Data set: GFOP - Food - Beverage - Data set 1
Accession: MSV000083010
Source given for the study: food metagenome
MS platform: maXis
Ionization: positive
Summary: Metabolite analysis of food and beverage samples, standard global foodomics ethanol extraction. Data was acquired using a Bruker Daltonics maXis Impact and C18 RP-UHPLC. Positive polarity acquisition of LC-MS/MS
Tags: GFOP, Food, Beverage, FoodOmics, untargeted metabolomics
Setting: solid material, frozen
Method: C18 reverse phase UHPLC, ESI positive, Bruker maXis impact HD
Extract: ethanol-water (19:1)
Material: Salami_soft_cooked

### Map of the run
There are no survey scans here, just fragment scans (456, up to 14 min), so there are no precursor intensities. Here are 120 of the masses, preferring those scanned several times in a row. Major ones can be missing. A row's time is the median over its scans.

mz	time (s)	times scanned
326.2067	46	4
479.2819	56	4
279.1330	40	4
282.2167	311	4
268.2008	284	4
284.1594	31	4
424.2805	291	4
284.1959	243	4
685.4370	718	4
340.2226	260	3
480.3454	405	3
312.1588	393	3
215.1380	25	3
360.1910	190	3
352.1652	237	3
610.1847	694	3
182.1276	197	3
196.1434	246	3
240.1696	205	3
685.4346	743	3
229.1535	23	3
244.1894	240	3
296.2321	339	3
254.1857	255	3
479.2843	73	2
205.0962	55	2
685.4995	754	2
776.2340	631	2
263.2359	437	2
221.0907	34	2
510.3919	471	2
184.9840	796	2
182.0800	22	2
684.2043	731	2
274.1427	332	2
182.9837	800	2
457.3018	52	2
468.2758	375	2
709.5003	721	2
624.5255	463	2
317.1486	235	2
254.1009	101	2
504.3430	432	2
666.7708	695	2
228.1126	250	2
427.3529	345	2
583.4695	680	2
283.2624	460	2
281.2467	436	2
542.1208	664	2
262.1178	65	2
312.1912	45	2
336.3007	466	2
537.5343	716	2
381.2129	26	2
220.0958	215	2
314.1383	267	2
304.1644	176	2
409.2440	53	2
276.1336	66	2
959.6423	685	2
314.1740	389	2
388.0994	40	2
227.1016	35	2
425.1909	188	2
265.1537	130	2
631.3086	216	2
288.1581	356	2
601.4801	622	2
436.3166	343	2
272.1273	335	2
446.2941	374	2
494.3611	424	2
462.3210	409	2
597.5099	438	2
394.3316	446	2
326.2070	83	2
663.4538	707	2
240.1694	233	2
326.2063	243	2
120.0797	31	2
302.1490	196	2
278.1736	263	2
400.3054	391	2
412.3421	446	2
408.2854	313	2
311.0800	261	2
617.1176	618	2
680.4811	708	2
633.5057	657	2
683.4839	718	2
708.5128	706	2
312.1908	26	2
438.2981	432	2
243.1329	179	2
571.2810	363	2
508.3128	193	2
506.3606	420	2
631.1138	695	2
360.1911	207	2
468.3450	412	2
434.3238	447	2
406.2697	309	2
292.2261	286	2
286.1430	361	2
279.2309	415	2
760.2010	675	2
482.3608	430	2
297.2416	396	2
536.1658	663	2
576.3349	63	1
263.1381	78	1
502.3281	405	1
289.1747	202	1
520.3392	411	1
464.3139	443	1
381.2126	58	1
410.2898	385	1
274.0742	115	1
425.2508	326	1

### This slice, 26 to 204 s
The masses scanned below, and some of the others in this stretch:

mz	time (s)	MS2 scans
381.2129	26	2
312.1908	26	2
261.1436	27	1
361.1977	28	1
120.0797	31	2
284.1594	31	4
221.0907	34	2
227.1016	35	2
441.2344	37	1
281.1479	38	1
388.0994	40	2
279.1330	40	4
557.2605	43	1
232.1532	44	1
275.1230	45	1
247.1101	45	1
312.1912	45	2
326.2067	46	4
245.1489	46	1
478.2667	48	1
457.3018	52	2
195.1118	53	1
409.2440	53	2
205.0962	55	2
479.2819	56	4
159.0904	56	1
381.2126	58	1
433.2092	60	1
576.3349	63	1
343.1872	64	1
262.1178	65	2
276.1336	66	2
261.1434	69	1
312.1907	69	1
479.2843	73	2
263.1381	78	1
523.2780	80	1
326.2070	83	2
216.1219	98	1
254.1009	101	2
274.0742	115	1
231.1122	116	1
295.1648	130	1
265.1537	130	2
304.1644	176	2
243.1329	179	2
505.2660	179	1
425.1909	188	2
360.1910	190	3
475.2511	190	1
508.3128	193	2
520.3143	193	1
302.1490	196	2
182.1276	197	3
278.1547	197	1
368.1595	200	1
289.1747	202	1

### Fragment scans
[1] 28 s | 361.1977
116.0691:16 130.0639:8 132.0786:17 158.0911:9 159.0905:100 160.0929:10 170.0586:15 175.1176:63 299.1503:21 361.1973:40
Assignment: Likely tryptophylarginine, NC(N)=NCCCC(NC(=O)C(N)Cc1c[nH]c2ccccc12)C(=O)O or a close isomer (C17H24N6O3, [M+H]+). (p = 0.72).
Peaks: 361.1973 C17H25N6O3+ precursor; 299.1503 C16H19N4O2+ (loss of CH6N2O); 175.1176 C6H15N4O2+; 170.0586 C11H8NO+; 159.0905 C10H11N2+; 158.0911 C6H12N3O2+; 132.0786 C9H10N+; 130.0639 C9H8N+; 116.0691 C5H10NO2+

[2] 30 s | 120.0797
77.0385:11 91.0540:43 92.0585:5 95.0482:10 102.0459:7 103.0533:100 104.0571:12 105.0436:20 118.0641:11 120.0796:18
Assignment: The ion is C8H10N+. (p = 1.00).
Peaks: 120.0796 C8H10N+ precursor; 103.0533 C8H7+ (loss of NH3); 91.0540 C7H7+ (loss of CH3N); 77.0385 C6H5+ (loss of C2H5N)

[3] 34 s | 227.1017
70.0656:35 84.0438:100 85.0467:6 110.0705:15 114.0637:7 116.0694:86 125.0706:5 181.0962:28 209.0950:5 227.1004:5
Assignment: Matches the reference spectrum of PyroGlu-Pro. Formula C10H14N2O4, ion [M+H]+, structure O=C1CCC(C(=O)N2CCCC2C(=O)O)N1.
Peaks: 227.1004 C10H15N2O4+ precursor; 181.0962 C9H13N2O2+ (loss of CH2O2); 125.0706 C6H9N2O+; 116.0694 C5H10NO2+; 84.0438 C4H6NO+ from *C1CCC(=O)N1; 70.0656 C4H8N+ pyrrolinium (proline/pyrrolidine immonium)

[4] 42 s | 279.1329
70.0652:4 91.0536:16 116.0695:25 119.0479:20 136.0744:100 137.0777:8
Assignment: Level 2: tyrosyl-proline | C14H18N2O4 | [M+H]+ | NC(Cc1ccc(O)cc1)C(=O)N1CCCC1C(=O)O.
Peaks: 136.0744 C8H10NO+ tyrosine immonium; 119.0479 C8H7O+; 116.0695 C5H10NO2+ from *N1CCCC1C(=O)O; 91.0536 C7H7+ benzyl/tropylium; 70.0652 C4H8N+ pyrrolinium (proline/pyrrolidine immonium)

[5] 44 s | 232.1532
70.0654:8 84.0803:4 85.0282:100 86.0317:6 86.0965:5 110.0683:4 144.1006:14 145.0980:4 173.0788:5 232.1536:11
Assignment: [M+H]+ of CAR 4:0, C11H21NO4 (rule-based lipid annotation).
Peaks: 232.1536 C11H22NO4+ precursor; 173.0788 C8H13O4+ (loss of C3H9N); 144.1006 C7H14NO2+ (loss of C4H8O2); 86.0965 C5H12N+; 85.0282 C4H5O2+; 70.0654 C4H8N+

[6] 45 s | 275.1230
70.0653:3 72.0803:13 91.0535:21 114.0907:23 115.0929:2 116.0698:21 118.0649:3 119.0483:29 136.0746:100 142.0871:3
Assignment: Tentative composition C11H19N2O6+. This scan alone may not settle the call. (p = 0.73).
Peaks: 136.0746 C8H10NO+; 119.0483 C8H7O+; 116.0698 C5H10NO2+; 114.0907 C6H12NO+; 91.0535 C7H7+; 72.0803 C4H10N+

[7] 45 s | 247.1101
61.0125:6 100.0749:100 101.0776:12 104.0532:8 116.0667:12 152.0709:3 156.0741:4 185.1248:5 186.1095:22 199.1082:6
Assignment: Tentative formulas, best first: C10H19N2O3S+ 0.27.

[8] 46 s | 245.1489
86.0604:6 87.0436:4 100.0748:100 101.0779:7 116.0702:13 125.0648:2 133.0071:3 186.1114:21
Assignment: C11H21N2O4+; most likely C11H20N2O4 as [M+H]+. No structure assigned. (p = 0.92). Likely class: Carboxylic acids and derivatives.
Peaks: 186.1114 C9H16NO3+ (loss of C2H5NO); 116.0702 C5H10NO2+; 100.0748 C5H10NO+; 87.0436 C4H7O2+; 86.0604 C4H8NO+

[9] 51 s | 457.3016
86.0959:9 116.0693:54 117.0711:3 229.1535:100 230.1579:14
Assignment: The ion is C22H41N4O6+. (p = 0.98).
Peaks: 229.1535 C11H21N2O3+; 116.0693 C5H10NO2+; 86.0959 C5H12N+

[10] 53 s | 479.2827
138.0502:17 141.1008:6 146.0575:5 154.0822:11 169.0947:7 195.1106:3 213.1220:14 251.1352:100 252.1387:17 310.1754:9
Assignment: The ion is C22H40N4NaO6+. (p = 0.97).
Peaks: 141.1008 C7H13N2O+

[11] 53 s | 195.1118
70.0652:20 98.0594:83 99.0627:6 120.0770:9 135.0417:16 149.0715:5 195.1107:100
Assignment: The ion is C10H15N2O2+. (p = 1.00).
Peaks: 195.1107 C10H15N2O2+ precursor; 135.0417 C8H7O2+ (loss of C2H8N2); 98.0594 C5H8NO+ (loss of C5H7NO); 70.0652 C4H8N+

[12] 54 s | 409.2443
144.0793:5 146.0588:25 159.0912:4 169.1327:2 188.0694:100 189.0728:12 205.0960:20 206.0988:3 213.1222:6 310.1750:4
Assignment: C20H33N4O5+; most likely C20H32N4O5 as [M+H]+. No structure assigned. (p = 0.92). Likely class: Polypeptides. This scan alone may not settle the call.
Possible structures for C20H32N4O5 [M+H]+ (probability): CC(C)C(N)C(=O)N1CCCC1C(=O)N1CCCC1C(=O)N1CCCC1C(=O)O (in silico), p=20%; other, p=80%
Peaks: 213.1222 C10H17N2O3+; 205.0960 C11H13N2O2+; 188.0694 C11H10NO2+; 159.0912 C10H11N2+; 146.0588 C9H8NO+; 144.0793 C10H10N+

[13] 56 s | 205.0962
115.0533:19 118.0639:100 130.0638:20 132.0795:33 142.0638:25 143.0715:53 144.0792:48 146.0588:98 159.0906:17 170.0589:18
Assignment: [M+H]+ of Tryptophan (C11H12N2O2); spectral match. NC(Cc1c[nH]c2ccccc12)C(=O)O A positional isomer or stereoisomer could give the same spectrum. Compound class: Organoheterocyclic compounds / Indoles and derivatives.
Peaks: 170.0589 C11H8NO+ (loss of H2O + NH3); 159.0906 C10H11N2+ tryptophan immonium; 146.0588 C9H8NO+ (loss of C2H5NO); 144.0792 C10H10N+ (loss of CH3NO2); 142.0638 C10H8N+ (loss of CH5NO2); 132.0795 C9H10N+ from *Cc1c[nH]c2ccccc12; 130.0638 C9H8N+ indolylmethyl (quinolinium); 118.0639 C8H8N+ from *c1c[nH]c2ccccc12; 115.0533 C9H7+ (loss of C2H6N2O2)

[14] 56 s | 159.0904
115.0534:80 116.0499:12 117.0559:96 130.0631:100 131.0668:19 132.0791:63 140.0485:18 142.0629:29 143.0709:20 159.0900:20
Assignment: C10H11N2+; most likely C10H10N2 as [M+H]+. No structure assigned. (p = 0.94). Likely class: Indoles and derivatives.
Possible structures for C10H10N2 [M+H]+ (probability): 1,2,3,4-tetrahydropyrrolo[2,3-b]indole, c1ccc2c3c([nH]c2c1)NCC3, p=39%; 3-(aziridin-2-yl)-1H-indole, c1ccc2c(C3CN3)c[nH]c2c1, p=10%; 2-(1H-indol-3-yl)ethanimine, N=CCc1c[nH]c2ccccc12, p=6%; other, p=45%
Peaks: 159.0900 C10H11N2+ precursor; 142.0629 C10H8N+ (loss of NH3); 132.0791 C9H10N+ (loss of HCN); 130.0631 C9H8N+ (loss of CH3N); 116.0499 C8H6N+ (loss of C2H5N); 115.0534 C9H7+ (loss of CH4N2)

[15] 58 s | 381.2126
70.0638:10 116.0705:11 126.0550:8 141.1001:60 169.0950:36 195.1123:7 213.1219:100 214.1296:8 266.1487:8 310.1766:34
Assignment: C18H29N4O5+; most likely C18H28N4O5 as [M+H]+. No structure assigned. (p = 1.00). Likely class: Polypeptides.
Possible structures for C18H28N4O5 [M+H]+ (probability): CC(N)C(=O)N1CCCC1C(=O)N1CCCC1C(=O)N1CCCC1C(=O)O (in silico), p=21%; other, p=79%
Peaks: 266.1487 C13H20N3O3+; 213.1219 C10H17N2O3+; 195.1123 C10H15N2O2+; 169.0950 C8H13N2O2+; 141.1001 C7H13N2O+; 126.0550 C6H8NO2+; 116.0705 C5H10NO2+; 70.0638 C4H8N+

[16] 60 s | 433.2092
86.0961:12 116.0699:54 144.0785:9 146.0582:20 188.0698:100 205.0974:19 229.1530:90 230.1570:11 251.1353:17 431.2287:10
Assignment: Tentatively CCC(C)C(N)C(=O)NC(CC(=O)O)C(=O)NC(Cc1c[nH]c2ccccc12)C(=O)O or a related isomer (C21H28N4O6, [M+H]+). (p = 0.52).
Peaks: 229.1530 C11H21N2O3+; 205.0974 C11H13N2O2+; 188.0698 C11H10NO2+; 146.0582 C9H8NO+; 144.0785 C10H10N+; 116.0699 C5H10NO2+; 86.0961 C5H12N+

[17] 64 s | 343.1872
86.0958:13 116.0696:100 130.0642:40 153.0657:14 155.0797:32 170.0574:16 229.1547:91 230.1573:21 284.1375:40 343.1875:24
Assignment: C17H23N6O2+; most likely C17H22N6O2 as [M+H]+. No structure assigned. This scan alone may not settle the call. (p = 0.79).
Possible structures for C17H22N6O2 [M+H]+ (probability): NC(N)=NCCCC1NC(=O)C(Cc2c[nH]c3ccccc23)NC1=O, p=40%; other, p=60%
Peaks: 343.1875 C17H23N6O2+ precursor; 284.1375 C16H18N3O2+ (loss of CH5N3); 155.0797 C7H11N2O2+; 153.0657 C7H9N2O2+; 130.0642 C9H8N+; 116.0696 C5H10NO2+; 86.0958 C5H12N+

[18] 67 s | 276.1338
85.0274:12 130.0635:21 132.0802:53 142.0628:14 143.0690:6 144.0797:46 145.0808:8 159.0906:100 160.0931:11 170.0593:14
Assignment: Tentatively tryptophylalanine, CC(NC(=O)C(N)Cc1c[nH]c2ccccc12)C(=O)O or a related isomer (C14H17N3O3, [M+H]+). (p = 0.68). Likely class: Carboxylic acids and derivatives.
Peaks: 170.0593 C11H8NO+; 159.0906 C10H11N2+; 144.0797 C10H10N+; 142.0628 C10H8N+; 132.0802 C9H10N+; 130.0635 C9H8N+; 85.0274 C4H5O2+

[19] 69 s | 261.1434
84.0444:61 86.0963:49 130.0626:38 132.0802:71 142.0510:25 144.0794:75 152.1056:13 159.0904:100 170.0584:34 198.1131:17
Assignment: Likely gamma-Glutamylleucine, CC(C)CC(NC(=O)CCC(N)C(=O)O)C(=O)O or a close isomer (C11H20N2O5, [M+H]+). (p = 0.75). Likely class: Carboxylic acids and derivatives.
Possible structures for C11H20N2O5 [M+H]+ (probability): gamma-Glutamylleucine, CC(C)CC(NC(=O)CCC(N)C(=O)O)C(=O)O, p=34%; gamma-Glu-Ile, CCC(C)C(NC(=O)CCC(N)C(=O)O)C(=O)O, p=10%; other, p=56%
Peaks: 159.0904 C10H11N2+; 152.1056 C9H14NO+; 144.0794 C10H10N+; 132.0802 C9H10N+; 86.0963 C5H12N+; 84.0444 C4H6NO+

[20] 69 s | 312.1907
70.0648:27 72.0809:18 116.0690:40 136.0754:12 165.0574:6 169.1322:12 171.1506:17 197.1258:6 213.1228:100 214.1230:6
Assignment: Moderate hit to Val-pro-pro, CC(C)C(N)C(=O)N1CCCC1C(=O)N1CCCC1C(=O)O; C15H25N3O4 as [M+H]+. The formula is firmer than the structure. Compound class: Organic Polymers > Polypeptides.
Peaks: 213.1228 C10H17N2O3+ (loss of C5H9NO); 197.1258 C10H17N2O2+; 169.1322 C9H17N2O+; 116.0690 C5H10NO2+; 72.0809 C4H10N+; 70.0648 C4H8N+

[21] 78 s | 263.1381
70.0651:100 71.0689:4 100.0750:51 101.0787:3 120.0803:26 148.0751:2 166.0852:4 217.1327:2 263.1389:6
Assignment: The ion is C14H19N2O3+. (p = 0.97). Likely class: Carboxylic acids and derivatives. This scan alone may not settle the call.
Peaks: 263.1389 C14H19N2O3+ precursor; 120.0803 C8H10N+; 100.0750 C5H10NO+; 70.0651 C4H8N+

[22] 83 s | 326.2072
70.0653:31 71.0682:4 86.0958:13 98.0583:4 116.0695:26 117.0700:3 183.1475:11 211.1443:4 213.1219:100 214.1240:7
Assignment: Tentatively Ile-Pro-Pro, CCC(C)C(N)C(=O)N1CCCC1C(=O)N1CCCC1C(=O)O or a related isomer (C16H27N3O4, [M+H]+). (p = 0.52). Likely class: Polypeptides.
Possible structures for C16H27N3O4 [M+H]+ (probability): Ile-Pro-Pro, CCC(C)C(N)C(=O)N1CCCC1C(=O)N1CCCC1C(=O)O, p=34%; Leu-Pro-Pro, CC(C)CC(N)C(=O)N1CCCC1C(=O)N1CCCC1C(=O)O, p=30%; other, p=36%
Peaks: 213.1219 C10H17N2O3+; 211.1443 C11H19N2O2+; 183.1475 C10H19N2O+; 116.0695 C5H10NO2+; 98.0583 C5H8NO+; 86.0958 C5H12N+; 70.0653 C4H8N+

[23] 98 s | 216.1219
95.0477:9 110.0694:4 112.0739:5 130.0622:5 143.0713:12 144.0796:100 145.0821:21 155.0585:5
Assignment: Tentative formulas, best first: C10H18NO4+ 0.66. If C10H18NO4+: fragments: 144.0796 C10H10N+, 112.0739 C6H10NO+, 95.0477 C6H7O+.

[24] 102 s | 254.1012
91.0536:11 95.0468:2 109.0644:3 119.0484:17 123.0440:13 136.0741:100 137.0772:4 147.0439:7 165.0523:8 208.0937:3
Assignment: [M+H]+ of C12H15NO5; best candidate, uncertain: N-Lactoyl-tyrosine (N-Lac-Tyr), CC(O)C(=O)NC(Cc1ccc(O)cc1)C(=O)O. (p = 0.67). Likely class: Carboxylic acids and derivatives.
Possible structures for C12H15NO5 [M+H]+ (probability): N-Lactoyl-tyrosine (N-Lac-Tyr), CC(O)C(=O)NC(Cc1ccc(O)cc1)C(=O)O, p=67%; other, p=33%
Peaks: 165.0523 C9H9O3+ (loss of C3H7NO2); 147.0439 C9H7O2+; 136.0741 C8H10NO+; 123.0440 C7H7O2+; 119.0484 C8H7O+; 91.0536 C7H7+

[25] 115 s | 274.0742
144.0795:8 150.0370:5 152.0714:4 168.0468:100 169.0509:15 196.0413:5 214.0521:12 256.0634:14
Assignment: Tentative composition C11H16NO5S+. (p = 0.50).
Peaks: 256.0634 C11H14NO4S+ (loss of H2O); 214.0521 C9H12NO3S+ (loss of C2H4O2); 196.0413 C9H10NO2S+ (loss of C2H6O3); 168.0468 C8H10NOS+; 150.0370 C8H8NS+; 144.0795 C10H10N+

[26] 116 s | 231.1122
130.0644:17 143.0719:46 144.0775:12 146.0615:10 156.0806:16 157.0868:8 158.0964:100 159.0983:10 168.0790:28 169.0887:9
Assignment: Tetrahydroharman-3-carboxylic acid, C13H14N2O2, [M+H]+, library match (level 2). SMILES CC1NC(C(=O)O)Cc2c1[nH]c1ccccc21 A positional isomer or stereoisomer could give the same spectrum.
Peaks: 168.0790 C12H10N+ (loss of CH5NO2); 158.0964 C11H12N+ (loss of C2H3NO2); 156.0806 C11H10N+ (loss of C2H5NO2); 130.0644 C9H8N+ indolylmethyl (quinolinium)

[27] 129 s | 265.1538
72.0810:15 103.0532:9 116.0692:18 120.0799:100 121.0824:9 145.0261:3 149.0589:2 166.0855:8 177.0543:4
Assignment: C14H21N2O3+; most likely C14H20N2O3 as [M+H]+. No structure assigned. (p = 0.98). Likely class: Carboxylic acids and derivatives.
Possible structures for C14H20N2O3 [M+H]+ (probability): Valylphenylalanine, CC(C)C(N)C(=O)NC(Cc1ccccc1)C(=O)O, p=10%; other, p=90%
Peaks: 166.0855 C9H12NO2+ (loss of C5H9NO); 120.0799 C8H10N+; 116.0692 C5H10NO2+; 103.0532 C8H7+; 72.0810 C4H10N+

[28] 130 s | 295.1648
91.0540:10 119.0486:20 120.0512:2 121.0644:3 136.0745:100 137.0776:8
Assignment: Neutral formula C15H22N2O4 ([M+H]+); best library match H-Tyr-Leu-OH, SMILES CC(C)CC(NC(=O)C(N)Cc1ccc(O)cc1)C(=O)O. The spectrum does not separate it from H-Tyr-Ile-OH (CCC(C)C(NC(=O)C(N)Cc1ccc(O)cc1)C(=O)O).
Peaks: 136.0745 C8H10NO+; 121.0644 C8H9O+; 119.0486 C8H7O+; 91.0540 C7H7+

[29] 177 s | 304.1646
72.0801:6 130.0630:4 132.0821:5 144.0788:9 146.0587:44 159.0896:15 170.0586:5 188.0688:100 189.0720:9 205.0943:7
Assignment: Tentatively Val-trp, CC(C)C(N)C(=O)NC(Cc1c[nH]c2ccccc12)C(=O)O or a related isomer (C16H21N3O3, [M+H]+). (p = 0.63). Likely class: Carboxylic acids and derivatives.
Peaks: 205.0943 C11H13N2O2+ (loss of C5H9NO); 188.0688 C11H10NO2+; 170.0586 C11H8NO+; 159.0896 C10H11N2+; 146.0587 C9H8NO+; 144.0788 C10H10N+; 130.0630 C9H8N+; 72.0801 C4H10N+

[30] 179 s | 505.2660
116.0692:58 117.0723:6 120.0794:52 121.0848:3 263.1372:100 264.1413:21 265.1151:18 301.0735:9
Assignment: C25H37N4O7+; most likely C25H36N4O7 as [M+H]+. No structure assigned. (p = 0.91).
Peaks: 301.0735 C10H13N4O7+; 265.1151 C13H17N2O4+; 263.1372 C14H19N2O3+; 120.0794 C8H10N+; 116.0692 C5H10NO2+

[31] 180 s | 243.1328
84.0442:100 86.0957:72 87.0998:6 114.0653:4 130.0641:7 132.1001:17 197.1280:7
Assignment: The ion is C11H19N2O4+. (p = 1.00). Likely class: Carboxylic acids and derivatives.
Peaks: 197.1280 C10H17N2O2+ (loss of CH2O2); 132.1001 C6H14NO2+; 130.0641 C9H8N+; 86.0957 C5H12N+; 84.0442 C4H6NO+

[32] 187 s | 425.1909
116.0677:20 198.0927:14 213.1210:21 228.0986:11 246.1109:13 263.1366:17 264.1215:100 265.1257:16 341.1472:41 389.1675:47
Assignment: C20H29N2O8+; most likely C20H28N2O8 as [M+H]+. No structure assigned. (p = 0.97). Likely class: Carboxylic acids and derivatives.
Possible structures for C20H28N2O8 [M+H]+ (probability): O=C(CNC(Cc1ccccc1)C(=O)N1CCCC1C(=O)O)C(O)C(O)C(O)CO (in silico), p=19%; O=C(O)C1CCCN1C(=O)C(Cc1ccccc1)NCC1(O)OC(CO)C(O)C1O (in silico), p=4%; other, p=77%
Peaks: 389.1675 C20H25N2O6+ (loss of 2 H2O); 341.1472 C19H21N2O4+; 264.1215 C14H18NO4+; 263.1366 C14H19N2O3+; 246.1109 C14H16NO3+; 228.0986 C14H14NO2+; 213.1210 C10H17N2O3+

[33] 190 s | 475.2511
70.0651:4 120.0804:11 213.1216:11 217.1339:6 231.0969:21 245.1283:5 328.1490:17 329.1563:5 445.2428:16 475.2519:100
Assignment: Tentative composition C24H35N4O6+. This scan alone may not settle the call. (p = 0.61).
Peaks: 475.2519 C24H35N4O6+ precursor; 445.2428 C23H33N4O5+ (loss of CH2O); 328.1490 C14H22N3O6+; 245.1283 C14H17N2O2+; 231.0969 C9H15N2O5+; 213.1216 C10H17N2O3+; 120.0804 C8H10N+; 70.0651 C4H8N+

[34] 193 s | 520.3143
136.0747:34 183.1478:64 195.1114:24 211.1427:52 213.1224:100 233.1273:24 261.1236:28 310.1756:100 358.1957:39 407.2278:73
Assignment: C26H42N5O6+; most likely C26H41N5O6 as [M+H]+. No structure assigned. (p = 0.96). Likely class: Polypeptides.
Possible structures for C26H41N5O6 [M+H]+ (probability): CCC(C)C(N)C(=O)N1CCCC1C(=O)N1CCCC1C(=O)N1CCCC1C(=O)N1CCCC1C(=O)O (in silico), p=12%; CC(C)CC(N)C(=O)N1CCCC1C(=O)N1CCCC1C(=O)N1CCCC1C(=O)N1CCCC1C(=O)O (in silico), p=8%; other, p=80%
Peaks: 233.1273 C13H17N2O2+; 213.1224 C10H17N2O3+; 211.1427 C11H19N2O2+; 195.1114 C10H15N2O2+; 183.1478 C10H19N2O+; 136.0747 C8H10NO+

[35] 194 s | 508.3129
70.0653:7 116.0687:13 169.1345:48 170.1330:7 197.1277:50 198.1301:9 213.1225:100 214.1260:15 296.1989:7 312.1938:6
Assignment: C25H42N5O6+; most likely C25H41N5O6 as [M+H]+. No structure assigned. (p = 0.99). Likely class: Polypeptides.
Possible structures for C25H41N5O6 [M+H]+ (probability): CC(C)C(NC(=O)C1CCCN1)C(=O)NC(C(=O)N1CCCC1C(=O)N1CCCC1C(=O)O)C(C)C, p=44%; CC(C)C(N)C(=O)N1CCCC1C(=O)NC(C(=O)N1CCCC1C(=O)N1CCCC1C(=O)O)C(C)C (in silico), p=6%; other, p=50%
Peaks: 312.1938 C20H26NO2+; 296.1989 C20H26NO+; 213.1225 C10H17N2O3+; 197.1277 C10H17N2O2+; 70.0653 C4H8N+

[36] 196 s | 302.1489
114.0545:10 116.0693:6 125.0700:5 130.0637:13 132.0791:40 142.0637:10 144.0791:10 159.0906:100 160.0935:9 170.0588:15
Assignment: Level 3: C16H19N3O3 | [M+H]+ | trp-pro or isomer | NC(Cc1c[nH]c2ccccc12)C(=O)N1CCCC1C(=O)O. Belongs to Organic acids and derivatives / Carboxylic acids and derivatives.
Peaks: 170.0588 C11H8NO+; 159.0906 C10H11N2+; 144.0791 C10H10N+; 132.0791 C9H10N+

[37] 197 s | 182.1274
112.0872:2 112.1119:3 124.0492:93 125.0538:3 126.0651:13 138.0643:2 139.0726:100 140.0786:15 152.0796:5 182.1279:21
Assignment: C9H16N3O+; most likely C9H15N3O as [M+H]+. No structure assigned. (p = 0.98).
Peaks: 182.1279 C9H16N3O+ precursor; 152.0796 C7H10N3O+ (loss of C2H6); 126.0651 C5H8N3O+ (loss of C4H8); 124.0492 C5H6N3O+ (loss of C4H10)

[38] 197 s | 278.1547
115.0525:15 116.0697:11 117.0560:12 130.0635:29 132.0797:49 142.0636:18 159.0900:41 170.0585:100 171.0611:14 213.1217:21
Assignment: Small ions: 132.0797 C9H10N+, 116.0697 C5H10NO2+.

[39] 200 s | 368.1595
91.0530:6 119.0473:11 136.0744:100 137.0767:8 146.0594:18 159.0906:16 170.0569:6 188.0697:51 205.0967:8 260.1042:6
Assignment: Likely YW dipeptide, NC(Cc1ccc(O)cc1)C(=O)NC(Cc1c[nH]c2ccccc12)C(=O)O or a close isomer (C20H21N3O4, [M+H]+). (p = 0.74).
Peaks: 260.1042 C18H14NO+; 205.0967 C11H13N2O2+; 188.0697 C11H10NO2+; 159.0906 C10H11N2+; 146.0594 C9H8NO+; 136.0744 C8H10NO+; 119.0473 C8H7O+; 91.0530 C7H7+

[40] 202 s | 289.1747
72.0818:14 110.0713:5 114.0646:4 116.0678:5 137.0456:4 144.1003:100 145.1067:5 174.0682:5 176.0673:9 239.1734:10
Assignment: C13H25N2O5+; most likely C13H24N2O5 as [M+H]+. No structure assigned. (p = 0.77). Likely class: Carboxylic acids and derivatives.
Peaks: 144.1003 C7H14NO2+

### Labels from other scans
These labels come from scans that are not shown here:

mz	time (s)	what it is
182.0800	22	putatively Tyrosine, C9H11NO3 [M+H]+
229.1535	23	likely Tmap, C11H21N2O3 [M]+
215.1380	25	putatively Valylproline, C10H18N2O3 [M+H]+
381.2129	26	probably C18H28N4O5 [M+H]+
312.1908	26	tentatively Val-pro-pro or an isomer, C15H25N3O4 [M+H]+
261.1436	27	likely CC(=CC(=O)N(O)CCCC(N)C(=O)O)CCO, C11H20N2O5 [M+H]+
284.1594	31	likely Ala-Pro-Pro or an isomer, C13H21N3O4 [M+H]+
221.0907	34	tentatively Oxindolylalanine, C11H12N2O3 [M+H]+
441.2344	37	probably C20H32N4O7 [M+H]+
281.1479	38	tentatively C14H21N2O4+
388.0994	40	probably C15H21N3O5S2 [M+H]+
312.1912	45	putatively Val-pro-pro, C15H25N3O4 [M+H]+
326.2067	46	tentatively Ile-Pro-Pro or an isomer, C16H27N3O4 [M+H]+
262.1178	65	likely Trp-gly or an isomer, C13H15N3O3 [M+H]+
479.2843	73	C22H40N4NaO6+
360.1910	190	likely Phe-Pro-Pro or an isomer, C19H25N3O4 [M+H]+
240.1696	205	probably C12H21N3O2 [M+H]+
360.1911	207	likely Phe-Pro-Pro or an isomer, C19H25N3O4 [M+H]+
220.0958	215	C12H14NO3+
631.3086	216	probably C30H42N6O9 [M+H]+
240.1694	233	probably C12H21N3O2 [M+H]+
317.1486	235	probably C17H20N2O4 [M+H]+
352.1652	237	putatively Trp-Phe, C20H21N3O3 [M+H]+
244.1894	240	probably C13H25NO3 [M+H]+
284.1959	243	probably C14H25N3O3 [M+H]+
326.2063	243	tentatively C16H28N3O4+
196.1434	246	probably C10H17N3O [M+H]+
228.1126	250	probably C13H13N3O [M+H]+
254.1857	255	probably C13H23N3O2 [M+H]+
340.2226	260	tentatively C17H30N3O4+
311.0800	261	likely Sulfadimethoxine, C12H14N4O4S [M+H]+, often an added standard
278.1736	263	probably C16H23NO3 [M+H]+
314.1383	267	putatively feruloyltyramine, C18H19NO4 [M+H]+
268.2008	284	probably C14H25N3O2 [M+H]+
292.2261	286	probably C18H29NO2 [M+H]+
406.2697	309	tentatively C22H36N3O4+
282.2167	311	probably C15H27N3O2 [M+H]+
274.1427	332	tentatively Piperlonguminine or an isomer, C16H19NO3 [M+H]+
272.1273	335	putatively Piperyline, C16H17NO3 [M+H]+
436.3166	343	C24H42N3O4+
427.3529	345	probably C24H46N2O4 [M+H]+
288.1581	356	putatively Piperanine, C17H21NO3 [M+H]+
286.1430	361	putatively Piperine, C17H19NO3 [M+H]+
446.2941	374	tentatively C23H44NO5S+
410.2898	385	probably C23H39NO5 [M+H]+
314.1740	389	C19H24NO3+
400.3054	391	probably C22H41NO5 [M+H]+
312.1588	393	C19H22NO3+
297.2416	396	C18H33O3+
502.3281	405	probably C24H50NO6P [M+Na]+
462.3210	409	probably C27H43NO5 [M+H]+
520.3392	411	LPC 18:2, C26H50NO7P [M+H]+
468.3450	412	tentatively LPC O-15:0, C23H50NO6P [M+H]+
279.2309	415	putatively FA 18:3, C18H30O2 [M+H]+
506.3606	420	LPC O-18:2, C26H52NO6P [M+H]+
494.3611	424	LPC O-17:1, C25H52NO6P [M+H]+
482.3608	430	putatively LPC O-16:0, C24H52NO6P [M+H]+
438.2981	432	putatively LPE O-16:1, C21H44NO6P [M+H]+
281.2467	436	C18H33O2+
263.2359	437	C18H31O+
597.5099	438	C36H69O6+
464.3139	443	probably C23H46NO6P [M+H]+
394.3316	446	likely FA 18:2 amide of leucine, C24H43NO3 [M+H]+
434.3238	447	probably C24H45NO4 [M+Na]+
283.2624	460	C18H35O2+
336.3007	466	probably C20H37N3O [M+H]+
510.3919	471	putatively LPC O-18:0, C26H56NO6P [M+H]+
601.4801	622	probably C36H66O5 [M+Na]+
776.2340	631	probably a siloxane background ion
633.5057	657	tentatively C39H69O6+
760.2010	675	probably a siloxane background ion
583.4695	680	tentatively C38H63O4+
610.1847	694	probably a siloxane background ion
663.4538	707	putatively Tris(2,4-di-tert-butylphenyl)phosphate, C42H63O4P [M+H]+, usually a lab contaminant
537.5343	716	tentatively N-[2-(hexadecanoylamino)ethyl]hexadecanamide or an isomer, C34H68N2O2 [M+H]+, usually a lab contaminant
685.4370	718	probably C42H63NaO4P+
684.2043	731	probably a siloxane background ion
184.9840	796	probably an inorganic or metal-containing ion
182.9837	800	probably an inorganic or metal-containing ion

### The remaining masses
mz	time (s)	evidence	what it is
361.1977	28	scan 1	likely tryptophylarginine or an isomer, C17H24N6O3 [M+H]+
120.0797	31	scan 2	C8H10N+
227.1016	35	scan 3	putatively PyroGlu-Pro, C10H14N2O4 [M+H]+
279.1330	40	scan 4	putatively tyrosyl-proline, C14H18N2O4 [M+H]+
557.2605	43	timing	probably [2M+H]+ of the molecule that gives 279.1330 (putatively tyrosyl-proline)
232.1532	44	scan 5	CAR 4:0, C11H21NO4 [M+H]+
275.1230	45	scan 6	tentatively C11H19N2O6+
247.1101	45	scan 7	no label
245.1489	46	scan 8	probably C11H20N2O4 [M+H]+
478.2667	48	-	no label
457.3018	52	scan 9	C22H41N4O6+
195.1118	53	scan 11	C10H15N2O2+
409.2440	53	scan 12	probably C20H32N4O5 [M+H]+
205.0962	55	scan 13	putatively Tryptophan, C11H12N2O2 [M+H]+
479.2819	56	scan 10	C22H40N4NaO6+
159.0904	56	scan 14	probably C10H10N2 [M+H]+
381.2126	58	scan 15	probably C18H28N4O5 [M+H]+
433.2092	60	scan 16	tentatively CCC(C)C(N)C(=O)NC(CC(=O)O)C(=O)NC(Cc1c[nH]c2ccccc12)C(=O)O or an isomer, C21H28N4O6 [M+H]+
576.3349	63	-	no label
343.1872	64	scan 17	probably C17H22N6O2 [M+H]+
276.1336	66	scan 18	tentatively tryptophylalanine or an isomer, C14H17N3O3 [M+H]+
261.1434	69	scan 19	likely gamma-Glutamylleucine or an isomer, C11H20N2O5 [M+H]+
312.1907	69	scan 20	tentatively Val-pro-pro or an isomer, C15H25N3O4 [M+H]+
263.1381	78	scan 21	probably C14H19N2O3+
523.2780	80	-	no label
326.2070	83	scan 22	tentatively Ile-Pro-Pro or an isomer, C16H27N3O4 [M+H]+
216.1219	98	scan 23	no label
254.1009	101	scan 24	tentatively N-Lactoyl-tyrosine (N-Lac-Tyr), C12H15NO5 [M+H]+
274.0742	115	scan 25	tentatively C11H16NO5S+
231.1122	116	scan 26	putatively Tetrahydroharman-3-carboxylic acid, C13H14N2O2 [M+H]+
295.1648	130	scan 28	putatively H-Tyr-Leu-OH or an isomer, C15H22N2O4 [M+H]+
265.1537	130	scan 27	probably C14H20N2O3 [M+H]+
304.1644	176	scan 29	tentatively Val-trp or an isomer, C16H21N3O3 [M+H]+
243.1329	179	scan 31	C11H19N2O4+
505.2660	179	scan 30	probably C25H36N4O7 [M+H]+
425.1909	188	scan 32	probably C20H28N2O8 [M+H]+
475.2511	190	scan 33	tentatively C24H35N4O6+
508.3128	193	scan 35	probably C25H41N5O6 [M+H]+
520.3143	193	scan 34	probably C26H41N5O6 [M+H]+
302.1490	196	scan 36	tentatively trp-pro or an isomer, C16H19N3O3 [M+H]+
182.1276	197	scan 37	probably C9H15N3O [M+H]+
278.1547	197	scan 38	no label
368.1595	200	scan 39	likely YW dipeptide or an isomer, C20H21N3O4 [M+H]+
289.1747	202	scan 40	probably C13H24N2O5 [M+H]+
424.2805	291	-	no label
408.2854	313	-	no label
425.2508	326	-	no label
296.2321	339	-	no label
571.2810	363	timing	probably [2M+H]+ of the molecule that gives 286.1430 (putatively Piperine)
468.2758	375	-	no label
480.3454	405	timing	probably [M+H]+ of the molecule that gives 502.3281 (C24H50NO6P)
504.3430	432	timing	probably [M+Na]+ of the molecule that gives 482.3608 (putatively LPC O-16:0)
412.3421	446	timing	probably [M+H]+ of the molecule that gives 434.3238 (C24H45NO4)
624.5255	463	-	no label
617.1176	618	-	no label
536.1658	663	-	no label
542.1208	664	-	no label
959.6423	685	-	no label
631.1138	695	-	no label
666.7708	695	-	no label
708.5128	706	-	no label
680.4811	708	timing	probably [M+NH4]+ of the molecule that gives 663.4538 (putatively Tris(2,4-di-tert-butylphenyl)phosphate), usually a lab contaminant
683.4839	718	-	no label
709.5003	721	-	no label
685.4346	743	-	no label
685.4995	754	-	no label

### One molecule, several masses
- At 40 s, 2 masses probably come from one molecule, putatively tyrosyl-proline (C14H18N2O4): 279.1330 [M+H]+ and 557.2605 [2M+H]+.
- At 361 s, 2 masses probably come from one molecule, putatively Piperine (C17H19NO3): 286.1430 [M+H]+ and 571.2810 [2M+H]+.
- At 405 s, 2 masses probably come from one molecule, C24H50NO6P: 502.3281 [M+Na]+ and 480.3454 [M+H]+.
- At 430 s, 2 masses probably come from one molecule, putatively LPC O-16:0 (C24H52NO6P): 482.3608 [M+H]+ and 504.3430 [M+Na]+.
- At 447 s, 2 masses probably come from one molecule, C24H45NO4: 434.3238 [M+Na]+ and 412.3421 [M+H]+.
- At 707 s, 2 masses probably come from one molecule, putatively Tris(2,4-di-tert-butylphenyl)phosphate (C42H63O4P), usually a lab contaminant: 663.4538 [M+H]+ and 680.4811 [M+NH4]+.